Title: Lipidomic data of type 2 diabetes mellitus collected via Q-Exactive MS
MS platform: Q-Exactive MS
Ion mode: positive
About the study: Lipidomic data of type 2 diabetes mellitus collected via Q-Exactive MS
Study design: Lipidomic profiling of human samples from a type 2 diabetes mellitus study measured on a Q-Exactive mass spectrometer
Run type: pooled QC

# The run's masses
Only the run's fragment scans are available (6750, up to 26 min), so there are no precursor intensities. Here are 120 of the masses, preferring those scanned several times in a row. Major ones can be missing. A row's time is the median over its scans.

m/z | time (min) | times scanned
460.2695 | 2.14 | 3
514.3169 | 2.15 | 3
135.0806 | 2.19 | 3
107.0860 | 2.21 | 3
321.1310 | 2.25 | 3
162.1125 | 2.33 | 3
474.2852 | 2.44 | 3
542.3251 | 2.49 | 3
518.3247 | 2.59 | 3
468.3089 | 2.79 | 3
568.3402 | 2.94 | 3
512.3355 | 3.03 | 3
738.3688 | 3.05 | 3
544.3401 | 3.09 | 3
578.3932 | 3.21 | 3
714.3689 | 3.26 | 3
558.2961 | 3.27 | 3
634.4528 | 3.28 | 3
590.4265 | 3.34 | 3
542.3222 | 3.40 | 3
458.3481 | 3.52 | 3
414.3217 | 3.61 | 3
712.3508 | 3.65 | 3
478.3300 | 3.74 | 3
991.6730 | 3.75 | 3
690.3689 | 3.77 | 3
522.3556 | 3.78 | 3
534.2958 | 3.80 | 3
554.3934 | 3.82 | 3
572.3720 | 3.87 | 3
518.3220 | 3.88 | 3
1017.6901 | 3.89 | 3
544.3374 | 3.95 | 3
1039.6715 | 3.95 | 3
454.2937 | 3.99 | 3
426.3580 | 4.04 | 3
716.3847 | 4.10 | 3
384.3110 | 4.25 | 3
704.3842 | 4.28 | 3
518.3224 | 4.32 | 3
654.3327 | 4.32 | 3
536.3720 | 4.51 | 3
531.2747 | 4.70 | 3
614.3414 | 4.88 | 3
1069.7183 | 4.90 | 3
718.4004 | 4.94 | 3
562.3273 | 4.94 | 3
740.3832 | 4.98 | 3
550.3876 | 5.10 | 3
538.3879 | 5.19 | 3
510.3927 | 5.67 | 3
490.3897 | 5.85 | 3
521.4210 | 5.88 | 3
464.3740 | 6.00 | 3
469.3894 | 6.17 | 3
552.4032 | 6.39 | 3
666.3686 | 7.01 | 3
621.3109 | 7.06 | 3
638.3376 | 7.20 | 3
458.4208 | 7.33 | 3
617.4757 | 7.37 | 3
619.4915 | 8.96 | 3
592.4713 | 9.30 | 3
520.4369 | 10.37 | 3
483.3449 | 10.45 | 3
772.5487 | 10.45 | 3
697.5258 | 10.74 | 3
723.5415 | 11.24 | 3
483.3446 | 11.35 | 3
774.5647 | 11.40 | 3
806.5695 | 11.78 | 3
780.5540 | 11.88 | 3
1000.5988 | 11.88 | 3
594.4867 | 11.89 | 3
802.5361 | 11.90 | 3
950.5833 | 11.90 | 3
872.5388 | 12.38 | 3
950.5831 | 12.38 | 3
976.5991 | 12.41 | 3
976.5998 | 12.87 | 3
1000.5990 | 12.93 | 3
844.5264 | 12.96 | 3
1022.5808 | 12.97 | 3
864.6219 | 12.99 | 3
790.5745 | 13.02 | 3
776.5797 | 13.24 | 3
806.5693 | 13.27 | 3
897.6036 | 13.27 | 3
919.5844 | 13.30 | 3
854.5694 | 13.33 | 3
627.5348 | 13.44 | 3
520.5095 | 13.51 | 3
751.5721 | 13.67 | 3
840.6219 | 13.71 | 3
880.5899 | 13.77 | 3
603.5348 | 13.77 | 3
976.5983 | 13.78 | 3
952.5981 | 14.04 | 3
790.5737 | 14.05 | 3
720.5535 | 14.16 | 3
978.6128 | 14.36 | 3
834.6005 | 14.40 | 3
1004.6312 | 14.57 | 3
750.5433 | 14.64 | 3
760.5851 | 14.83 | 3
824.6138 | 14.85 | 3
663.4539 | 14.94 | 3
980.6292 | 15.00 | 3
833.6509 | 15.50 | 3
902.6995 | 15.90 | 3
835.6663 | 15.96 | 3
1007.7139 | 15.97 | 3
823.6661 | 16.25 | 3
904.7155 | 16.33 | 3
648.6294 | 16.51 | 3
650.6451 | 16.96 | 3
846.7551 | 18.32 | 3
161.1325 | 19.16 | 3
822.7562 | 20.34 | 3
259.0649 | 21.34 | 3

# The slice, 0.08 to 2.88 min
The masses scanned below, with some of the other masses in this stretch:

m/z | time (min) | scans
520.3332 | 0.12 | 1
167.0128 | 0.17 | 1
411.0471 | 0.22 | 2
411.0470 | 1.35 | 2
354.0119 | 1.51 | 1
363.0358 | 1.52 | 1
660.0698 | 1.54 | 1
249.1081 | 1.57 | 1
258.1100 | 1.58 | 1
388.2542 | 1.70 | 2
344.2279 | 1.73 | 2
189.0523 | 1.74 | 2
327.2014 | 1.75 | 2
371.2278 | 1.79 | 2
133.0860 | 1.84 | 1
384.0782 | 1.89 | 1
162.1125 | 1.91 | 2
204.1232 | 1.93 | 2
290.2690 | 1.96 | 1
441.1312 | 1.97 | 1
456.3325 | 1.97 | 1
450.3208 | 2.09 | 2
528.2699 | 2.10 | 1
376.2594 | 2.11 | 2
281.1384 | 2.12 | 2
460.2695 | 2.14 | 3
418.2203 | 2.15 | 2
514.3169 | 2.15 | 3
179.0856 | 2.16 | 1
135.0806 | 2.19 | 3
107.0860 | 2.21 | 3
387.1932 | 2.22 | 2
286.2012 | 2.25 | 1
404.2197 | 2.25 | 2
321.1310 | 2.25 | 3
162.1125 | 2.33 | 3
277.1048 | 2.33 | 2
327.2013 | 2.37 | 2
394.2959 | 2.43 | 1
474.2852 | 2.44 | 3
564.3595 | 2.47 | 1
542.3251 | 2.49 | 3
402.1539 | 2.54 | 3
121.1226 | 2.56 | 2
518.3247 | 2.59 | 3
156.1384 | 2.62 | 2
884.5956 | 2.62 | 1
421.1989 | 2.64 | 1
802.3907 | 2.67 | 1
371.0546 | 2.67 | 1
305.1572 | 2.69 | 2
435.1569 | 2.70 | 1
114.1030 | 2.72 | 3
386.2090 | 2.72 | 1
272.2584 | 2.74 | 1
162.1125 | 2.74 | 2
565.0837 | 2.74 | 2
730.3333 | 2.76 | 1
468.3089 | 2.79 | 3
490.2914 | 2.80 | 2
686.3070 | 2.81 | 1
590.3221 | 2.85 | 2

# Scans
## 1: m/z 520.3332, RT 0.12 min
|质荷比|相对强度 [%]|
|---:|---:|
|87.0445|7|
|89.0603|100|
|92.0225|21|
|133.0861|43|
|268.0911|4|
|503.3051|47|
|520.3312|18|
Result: Tentatively undecaethylene glycol, OCCOCCOCCOCCOCCOCCOCCOCCOCCOCCOCCO (C22H46O12, [M+NH4]+). The call may need more than this one scan.
Fragment ions: 520.3312 = precursor | 133.0861 = C6H13O3+ | 89.0603 = C4H9O2+ | 87.0445 = C4H7O2+
Possible structures for C22H46O12 [M+NH4]+ (probability): undecaethylene glycol, OCCOCCOCCOCCOCCOCCOCCOCCOCCOCCOCCO, p=56% | not listed, p=44%

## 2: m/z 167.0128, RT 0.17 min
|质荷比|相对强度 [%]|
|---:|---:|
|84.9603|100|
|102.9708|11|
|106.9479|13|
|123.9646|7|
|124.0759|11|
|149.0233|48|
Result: Reads as inorganic or metal-containing ion.

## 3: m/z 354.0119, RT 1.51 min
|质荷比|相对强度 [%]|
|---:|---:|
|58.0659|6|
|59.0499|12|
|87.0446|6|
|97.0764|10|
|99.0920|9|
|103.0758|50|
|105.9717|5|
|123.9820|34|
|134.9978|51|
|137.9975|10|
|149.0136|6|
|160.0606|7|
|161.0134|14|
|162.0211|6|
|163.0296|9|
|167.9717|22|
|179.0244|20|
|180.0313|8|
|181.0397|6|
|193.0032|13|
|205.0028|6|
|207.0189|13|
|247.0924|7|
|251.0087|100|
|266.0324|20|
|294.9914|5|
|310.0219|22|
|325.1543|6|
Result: Likely iron adduct ion: FeC9H16NO10+.

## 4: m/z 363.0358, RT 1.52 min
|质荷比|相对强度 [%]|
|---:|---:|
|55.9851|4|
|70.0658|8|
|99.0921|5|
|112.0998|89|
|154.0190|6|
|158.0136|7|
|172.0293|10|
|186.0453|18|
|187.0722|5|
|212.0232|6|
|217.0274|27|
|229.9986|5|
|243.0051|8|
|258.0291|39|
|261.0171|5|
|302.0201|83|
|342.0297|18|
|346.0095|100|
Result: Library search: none. Ranked ion formulas (unconfirmed): C13H13N2NaO7P+, score 0.49; C10H17KN2O8P+, score 0.42; C14H13ClN2NaO6+, score 0.09. Precursor loses NH3 to 346.0095. Fragments with one fitting formula: 99.0921 C5H11N2+, 70.0658 C4H8N+.

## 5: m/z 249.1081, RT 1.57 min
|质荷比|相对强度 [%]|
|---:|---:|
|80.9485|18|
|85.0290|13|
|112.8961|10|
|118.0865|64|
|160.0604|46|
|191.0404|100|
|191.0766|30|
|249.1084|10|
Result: Composition C9H17N2O6+; not identified further. This scan alone may not settle the call. Much of the strong signal is not assigned to this ion.

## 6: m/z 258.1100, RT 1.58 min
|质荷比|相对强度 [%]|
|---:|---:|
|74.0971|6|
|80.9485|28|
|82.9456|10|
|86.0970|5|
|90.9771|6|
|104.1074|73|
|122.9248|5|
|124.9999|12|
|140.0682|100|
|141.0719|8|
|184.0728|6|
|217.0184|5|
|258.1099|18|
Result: Composition C8H21NO6P+; not identified further. Much of the strong signal is not assigned to this ion.

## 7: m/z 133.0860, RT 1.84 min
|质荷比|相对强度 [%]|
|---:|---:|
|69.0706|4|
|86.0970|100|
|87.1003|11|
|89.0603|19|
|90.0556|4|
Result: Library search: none. No confident formula. Fragments with one fitting formula: 89.0603 C4H9O2+.

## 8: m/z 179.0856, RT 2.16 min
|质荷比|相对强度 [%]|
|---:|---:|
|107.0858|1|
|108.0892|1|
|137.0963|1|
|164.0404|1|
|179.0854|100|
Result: Tentative composition C14H11+.

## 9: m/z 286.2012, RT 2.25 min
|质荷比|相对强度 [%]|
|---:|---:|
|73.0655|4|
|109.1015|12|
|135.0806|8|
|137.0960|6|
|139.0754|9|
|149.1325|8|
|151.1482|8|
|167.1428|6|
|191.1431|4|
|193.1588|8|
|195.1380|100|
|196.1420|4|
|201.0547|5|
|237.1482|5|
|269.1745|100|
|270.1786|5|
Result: Ion C15H28NO4+, likely [M+NH4]+ of C15H24O4; structure open.
Fragment ions: 195.1380 = C12H19O2+ (loss of C3H9NO2) | 193.1588 = C13H21O+ (loss of C2H7NO3) | 191.1431 = C13H19O+ | 167.1428 = C11H19O+ | 151.1482 = C11H19+ | 149.1325 = C11H17+ | 139.0754 = C8H11O2+ | 137.0960 = C9H13O+ | 135.0806 = C9H11O+ | 109.1015 = C8H13+ | 73.0655 = C4H9O+

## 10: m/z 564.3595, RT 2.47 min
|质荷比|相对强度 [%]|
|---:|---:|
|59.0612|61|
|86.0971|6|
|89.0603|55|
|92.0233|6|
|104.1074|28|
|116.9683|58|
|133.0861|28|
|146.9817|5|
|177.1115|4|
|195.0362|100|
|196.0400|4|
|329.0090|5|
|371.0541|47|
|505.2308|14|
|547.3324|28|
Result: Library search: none. No confident formula. Fragments with one fitting formula: 133.0861 C6H13O3+, 104.1074 C5H14NO+, 89.0603 C4H9O2+, 86.0971 C5H12N+.

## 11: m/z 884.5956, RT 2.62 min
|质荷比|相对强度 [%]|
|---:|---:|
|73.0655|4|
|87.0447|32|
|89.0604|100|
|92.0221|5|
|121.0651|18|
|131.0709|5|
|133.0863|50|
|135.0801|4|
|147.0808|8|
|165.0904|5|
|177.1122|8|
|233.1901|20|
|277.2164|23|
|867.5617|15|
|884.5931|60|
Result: Tentatively CC(C)(C)CC(C)(C)c1ccc(OCCOCCOCCOCCOCCOCCOCCOCCOCCOCCOCCOCCOCCOCCOCCO)cc1 (C44H82O16, [M+NH4]+).
Fragment ions: 884.5931 = precursor | 277.2164 = C18H29O2+ | 233.1901 = C16H25O+ | 177.1122 = C8H17O4+ | 147.0808 = C10H11O+ | 135.0801 = C9H11O+ | 133.0863 = C6H13O3+ | 131.0709 = C6H11O3+ | 121.0651 = C8H9O+ | 89.0604 = C4H9O2+ | 87.0447 = C4H7O2+ | 73.0655 = C4H9O+
Possible structures for C44H82O16 [M+NH4]+ (probability): CC(C)(C)CC(C)(C)c1ccc(OCCOCCOCCOCCOCCOCCOCCOCCOCCOCCOCCOCCOCCOCCOCCO)cc1, p=55% | not listed, p=45%

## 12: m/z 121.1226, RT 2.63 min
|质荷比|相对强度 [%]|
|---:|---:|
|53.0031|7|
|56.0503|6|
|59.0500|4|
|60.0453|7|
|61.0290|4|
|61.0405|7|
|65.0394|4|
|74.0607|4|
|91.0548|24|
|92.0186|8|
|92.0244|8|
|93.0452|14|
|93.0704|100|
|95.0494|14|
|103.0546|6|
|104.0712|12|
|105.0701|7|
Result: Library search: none. No confident formula.

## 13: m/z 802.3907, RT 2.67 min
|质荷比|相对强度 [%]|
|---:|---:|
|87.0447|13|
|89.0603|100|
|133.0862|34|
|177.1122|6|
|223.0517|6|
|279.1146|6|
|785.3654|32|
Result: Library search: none. No confident formula. Precursor loses NH3 to 785.3654. Fragments with one fitting formula: 133.0862 C6H13O3+, 89.0603 C4H9O2+, 87.0447 C4H7O2+.

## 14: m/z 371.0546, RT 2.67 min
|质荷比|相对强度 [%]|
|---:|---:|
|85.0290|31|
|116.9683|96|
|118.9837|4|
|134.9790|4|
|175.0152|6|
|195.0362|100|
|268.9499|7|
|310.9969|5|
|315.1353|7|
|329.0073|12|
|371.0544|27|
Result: Reads as metal adduct ion.

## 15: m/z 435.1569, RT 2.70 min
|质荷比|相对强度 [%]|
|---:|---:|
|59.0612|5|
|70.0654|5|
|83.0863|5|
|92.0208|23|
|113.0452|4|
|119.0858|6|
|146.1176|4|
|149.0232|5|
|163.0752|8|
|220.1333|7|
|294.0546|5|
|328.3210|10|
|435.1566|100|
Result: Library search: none. No confident formula. Fragments with one fitting formula: 146.1176 C7H16NO2+, 119.0858 C9H11+, 83.0863 C6H11+, 70.0654 C4H8N+.

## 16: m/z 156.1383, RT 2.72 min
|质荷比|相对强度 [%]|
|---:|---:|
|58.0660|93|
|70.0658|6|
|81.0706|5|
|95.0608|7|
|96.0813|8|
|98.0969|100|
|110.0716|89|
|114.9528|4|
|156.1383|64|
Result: Tentatively Triacetonamine, CC1(C)CC(=O)CC(C)(C)N1 (C9H17NO, [M+H]+).
Fragment ions: 156.1383 = precursor | 98.0969 = C6H12N+ (loss of C3H6O) | 96.0813 = C6H10N+ (loss of C3H8O) | 81.0706 = C6H9+ (loss of C3H9NO) | 70.0658 = C4H8N+ (loss of C5H10O) | 58.0660 = C3H8N+ (loss of C6H10O)
Possible structures for C9H17NO [M+H]+ (probability): Triacetonamine, CC1(C)CC(=O)CC(C)(C)N1, p=64% | not listed, p=36%

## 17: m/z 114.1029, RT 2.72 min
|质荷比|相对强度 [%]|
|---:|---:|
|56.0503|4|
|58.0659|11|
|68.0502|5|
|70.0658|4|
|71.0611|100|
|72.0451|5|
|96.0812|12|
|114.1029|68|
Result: Ion C5H12N3+, likely [M+H]+ of C5H11N3; structure open.
Fragment ions: 114.1029 = precursor | 71.0611 = C3H7N2+ (loss of C2H5N) | 70.0658 = C4H8N+ (loss of CH4N2) | 68.0502 = C4H6N+ (loss of CH6N2) | 58.0659 = C3H8N+ (loss of C2H4N2) | 56.0503 = C3H6N+ (loss of C2H6N2)

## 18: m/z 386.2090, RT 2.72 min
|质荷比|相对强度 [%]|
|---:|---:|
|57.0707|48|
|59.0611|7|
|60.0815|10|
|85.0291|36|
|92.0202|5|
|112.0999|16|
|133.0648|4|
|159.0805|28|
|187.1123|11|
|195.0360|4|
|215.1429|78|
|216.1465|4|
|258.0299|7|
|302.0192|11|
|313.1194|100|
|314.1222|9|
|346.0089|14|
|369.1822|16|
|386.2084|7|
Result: Tentative composition C21H28N3O4+.
Fragment ions: 386.2084 = precursor | 369.1822 = C21H25N2O4+ (loss of NH3) | 313.1194 = C17H17N2O4+ (loss of C4H11N) | 187.1123 = C13H15O+ | 159.0805 = C11H11O+ | 133.0648 = C9H9O+ | 85.0291 = C4H5O2+ | 60.0815 = C3H10N+ | 59.0611 = C2H7N2+ | 57.0707 = C4H9+

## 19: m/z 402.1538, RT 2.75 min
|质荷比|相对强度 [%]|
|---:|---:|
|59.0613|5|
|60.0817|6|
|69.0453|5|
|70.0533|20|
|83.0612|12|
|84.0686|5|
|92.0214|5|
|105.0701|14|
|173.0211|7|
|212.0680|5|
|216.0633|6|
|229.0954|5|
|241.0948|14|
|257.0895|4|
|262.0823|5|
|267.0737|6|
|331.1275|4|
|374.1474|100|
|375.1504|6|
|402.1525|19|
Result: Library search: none. No confident formula. Fragments with one fitting formula: 105.0701 C8H9+, 83.0612 C4H7N2+.

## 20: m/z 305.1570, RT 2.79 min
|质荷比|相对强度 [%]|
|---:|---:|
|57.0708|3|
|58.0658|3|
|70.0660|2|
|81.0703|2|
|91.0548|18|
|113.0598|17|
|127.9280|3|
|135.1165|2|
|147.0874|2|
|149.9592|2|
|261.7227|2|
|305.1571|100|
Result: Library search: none. No confident formula. Fragments with one fitting formula: 113.0598 C6H9O2+, 91.0548 C7H7+, 81.0703 C6H9+, 58.0658 C3H8N+.

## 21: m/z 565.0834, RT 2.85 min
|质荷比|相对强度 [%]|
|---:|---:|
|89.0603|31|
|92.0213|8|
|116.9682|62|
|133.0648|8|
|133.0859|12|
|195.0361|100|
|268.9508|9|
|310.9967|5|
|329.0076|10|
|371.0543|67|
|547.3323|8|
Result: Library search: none. No confident formula. Fragments with one fitting formula: 133.0859 C6H13O3+, 133.0648 C9H9O+, 89.0603 C4H9O2+.

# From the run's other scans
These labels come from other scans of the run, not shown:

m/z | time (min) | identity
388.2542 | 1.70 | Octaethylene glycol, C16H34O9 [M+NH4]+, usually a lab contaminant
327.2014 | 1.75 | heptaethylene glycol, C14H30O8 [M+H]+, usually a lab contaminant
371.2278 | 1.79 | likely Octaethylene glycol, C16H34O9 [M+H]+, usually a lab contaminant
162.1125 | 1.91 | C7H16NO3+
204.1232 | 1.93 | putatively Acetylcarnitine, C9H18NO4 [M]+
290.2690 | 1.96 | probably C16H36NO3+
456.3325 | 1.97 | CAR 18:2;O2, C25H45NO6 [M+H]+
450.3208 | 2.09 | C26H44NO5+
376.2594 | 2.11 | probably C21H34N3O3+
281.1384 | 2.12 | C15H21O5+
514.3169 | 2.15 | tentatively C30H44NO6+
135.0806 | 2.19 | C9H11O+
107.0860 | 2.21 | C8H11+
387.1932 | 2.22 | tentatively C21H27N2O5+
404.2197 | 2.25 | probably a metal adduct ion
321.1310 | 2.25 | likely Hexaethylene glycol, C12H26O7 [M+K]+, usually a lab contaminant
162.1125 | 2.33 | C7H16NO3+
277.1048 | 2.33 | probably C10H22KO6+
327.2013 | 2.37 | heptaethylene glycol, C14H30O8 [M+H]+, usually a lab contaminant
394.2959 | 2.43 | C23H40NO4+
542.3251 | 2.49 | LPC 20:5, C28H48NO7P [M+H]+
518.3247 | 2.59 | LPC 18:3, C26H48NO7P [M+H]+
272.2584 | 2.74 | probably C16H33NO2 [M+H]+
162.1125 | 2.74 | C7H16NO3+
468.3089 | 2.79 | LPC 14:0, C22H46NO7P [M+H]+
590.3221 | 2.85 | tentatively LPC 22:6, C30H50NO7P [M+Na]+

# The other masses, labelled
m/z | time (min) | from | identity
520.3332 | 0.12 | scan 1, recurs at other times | tentatively undecaethylene glycol, C22H46O12 [M+NH4]+, usually a lab contaminant (perhaps background, or a peak's tail)
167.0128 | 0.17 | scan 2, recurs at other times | probably an inorganic or metal-containing ion (perhaps background, or a peak's tail)
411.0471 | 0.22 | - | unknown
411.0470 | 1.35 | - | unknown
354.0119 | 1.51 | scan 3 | probably an iron adduct ion
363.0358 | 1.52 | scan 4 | unknown
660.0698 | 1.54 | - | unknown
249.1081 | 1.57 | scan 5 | probably C9H17N2O6+ (the spectrum may be mixed)
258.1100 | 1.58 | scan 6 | probably C8H21NO6P+ (the spectrum may be mixed)
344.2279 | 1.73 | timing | probably [M+NH4]+ of the molecule that gives 327.2014 (heptaethylene glycol), usually a lab contaminant
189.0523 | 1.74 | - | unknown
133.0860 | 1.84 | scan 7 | unknown
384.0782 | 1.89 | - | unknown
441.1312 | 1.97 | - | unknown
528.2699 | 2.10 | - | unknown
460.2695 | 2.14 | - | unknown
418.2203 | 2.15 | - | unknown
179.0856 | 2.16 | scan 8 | tentatively C14H11+
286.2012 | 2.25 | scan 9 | probably C15H24O4 [M+NH4]+
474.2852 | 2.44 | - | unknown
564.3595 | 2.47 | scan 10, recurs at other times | unknown (perhaps background, or a peak's tail)
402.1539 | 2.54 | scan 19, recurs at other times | unknown (perhaps background, or a peak's tail)
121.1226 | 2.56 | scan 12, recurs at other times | unknown (perhaps background, or a peak's tail)
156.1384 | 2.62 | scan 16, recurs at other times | tentatively Triacetonamine, C9H17NO [M+H]+, usually a lab contaminant (perhaps background, or a peak's tail)
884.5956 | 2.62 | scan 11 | tentatively CC(C)(C)CC(C)(C)c1ccc(OCCOCCOCCOCCOCCOCCOCCOCCOCCOCCOCCOCCOCCOCCOCCO)cc1, C44H82O16 [M+NH4]+, usually a lab contaminant
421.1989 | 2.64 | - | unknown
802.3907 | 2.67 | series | likely a PEG-type polymer or detergent, in a series 44.026 Da apart in neutral mass
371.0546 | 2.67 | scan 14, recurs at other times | probably a metal adduct ion (perhaps background, or a peak's tail)
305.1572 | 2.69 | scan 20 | unknown
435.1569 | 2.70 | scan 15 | unknown
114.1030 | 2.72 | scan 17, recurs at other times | probably C5H11N3 [M+H]+ (perhaps background, or a peak's tail)
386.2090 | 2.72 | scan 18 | tentatively C21H28N3O4+
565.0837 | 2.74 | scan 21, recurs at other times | unknown (perhaps background, or a peak's tail)
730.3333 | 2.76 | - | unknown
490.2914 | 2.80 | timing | probably [M+Na]+ of the molecule that gives 468.3089 (LPC 14:0)
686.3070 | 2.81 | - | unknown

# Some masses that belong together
- At 1.75 min, 2 masses probably come from one molecule, heptaethylene glycol (C14H30O8), usually a lab contaminant: 327.2014 [M+H]+ and 344.2279 [M+NH4]+.
- At 2.79 min, 2 masses probably come from one molecule, LPC 14:0 (C22H46NO7P): 468.3089 [M+H]+ and 490.2914 [M+Na]+.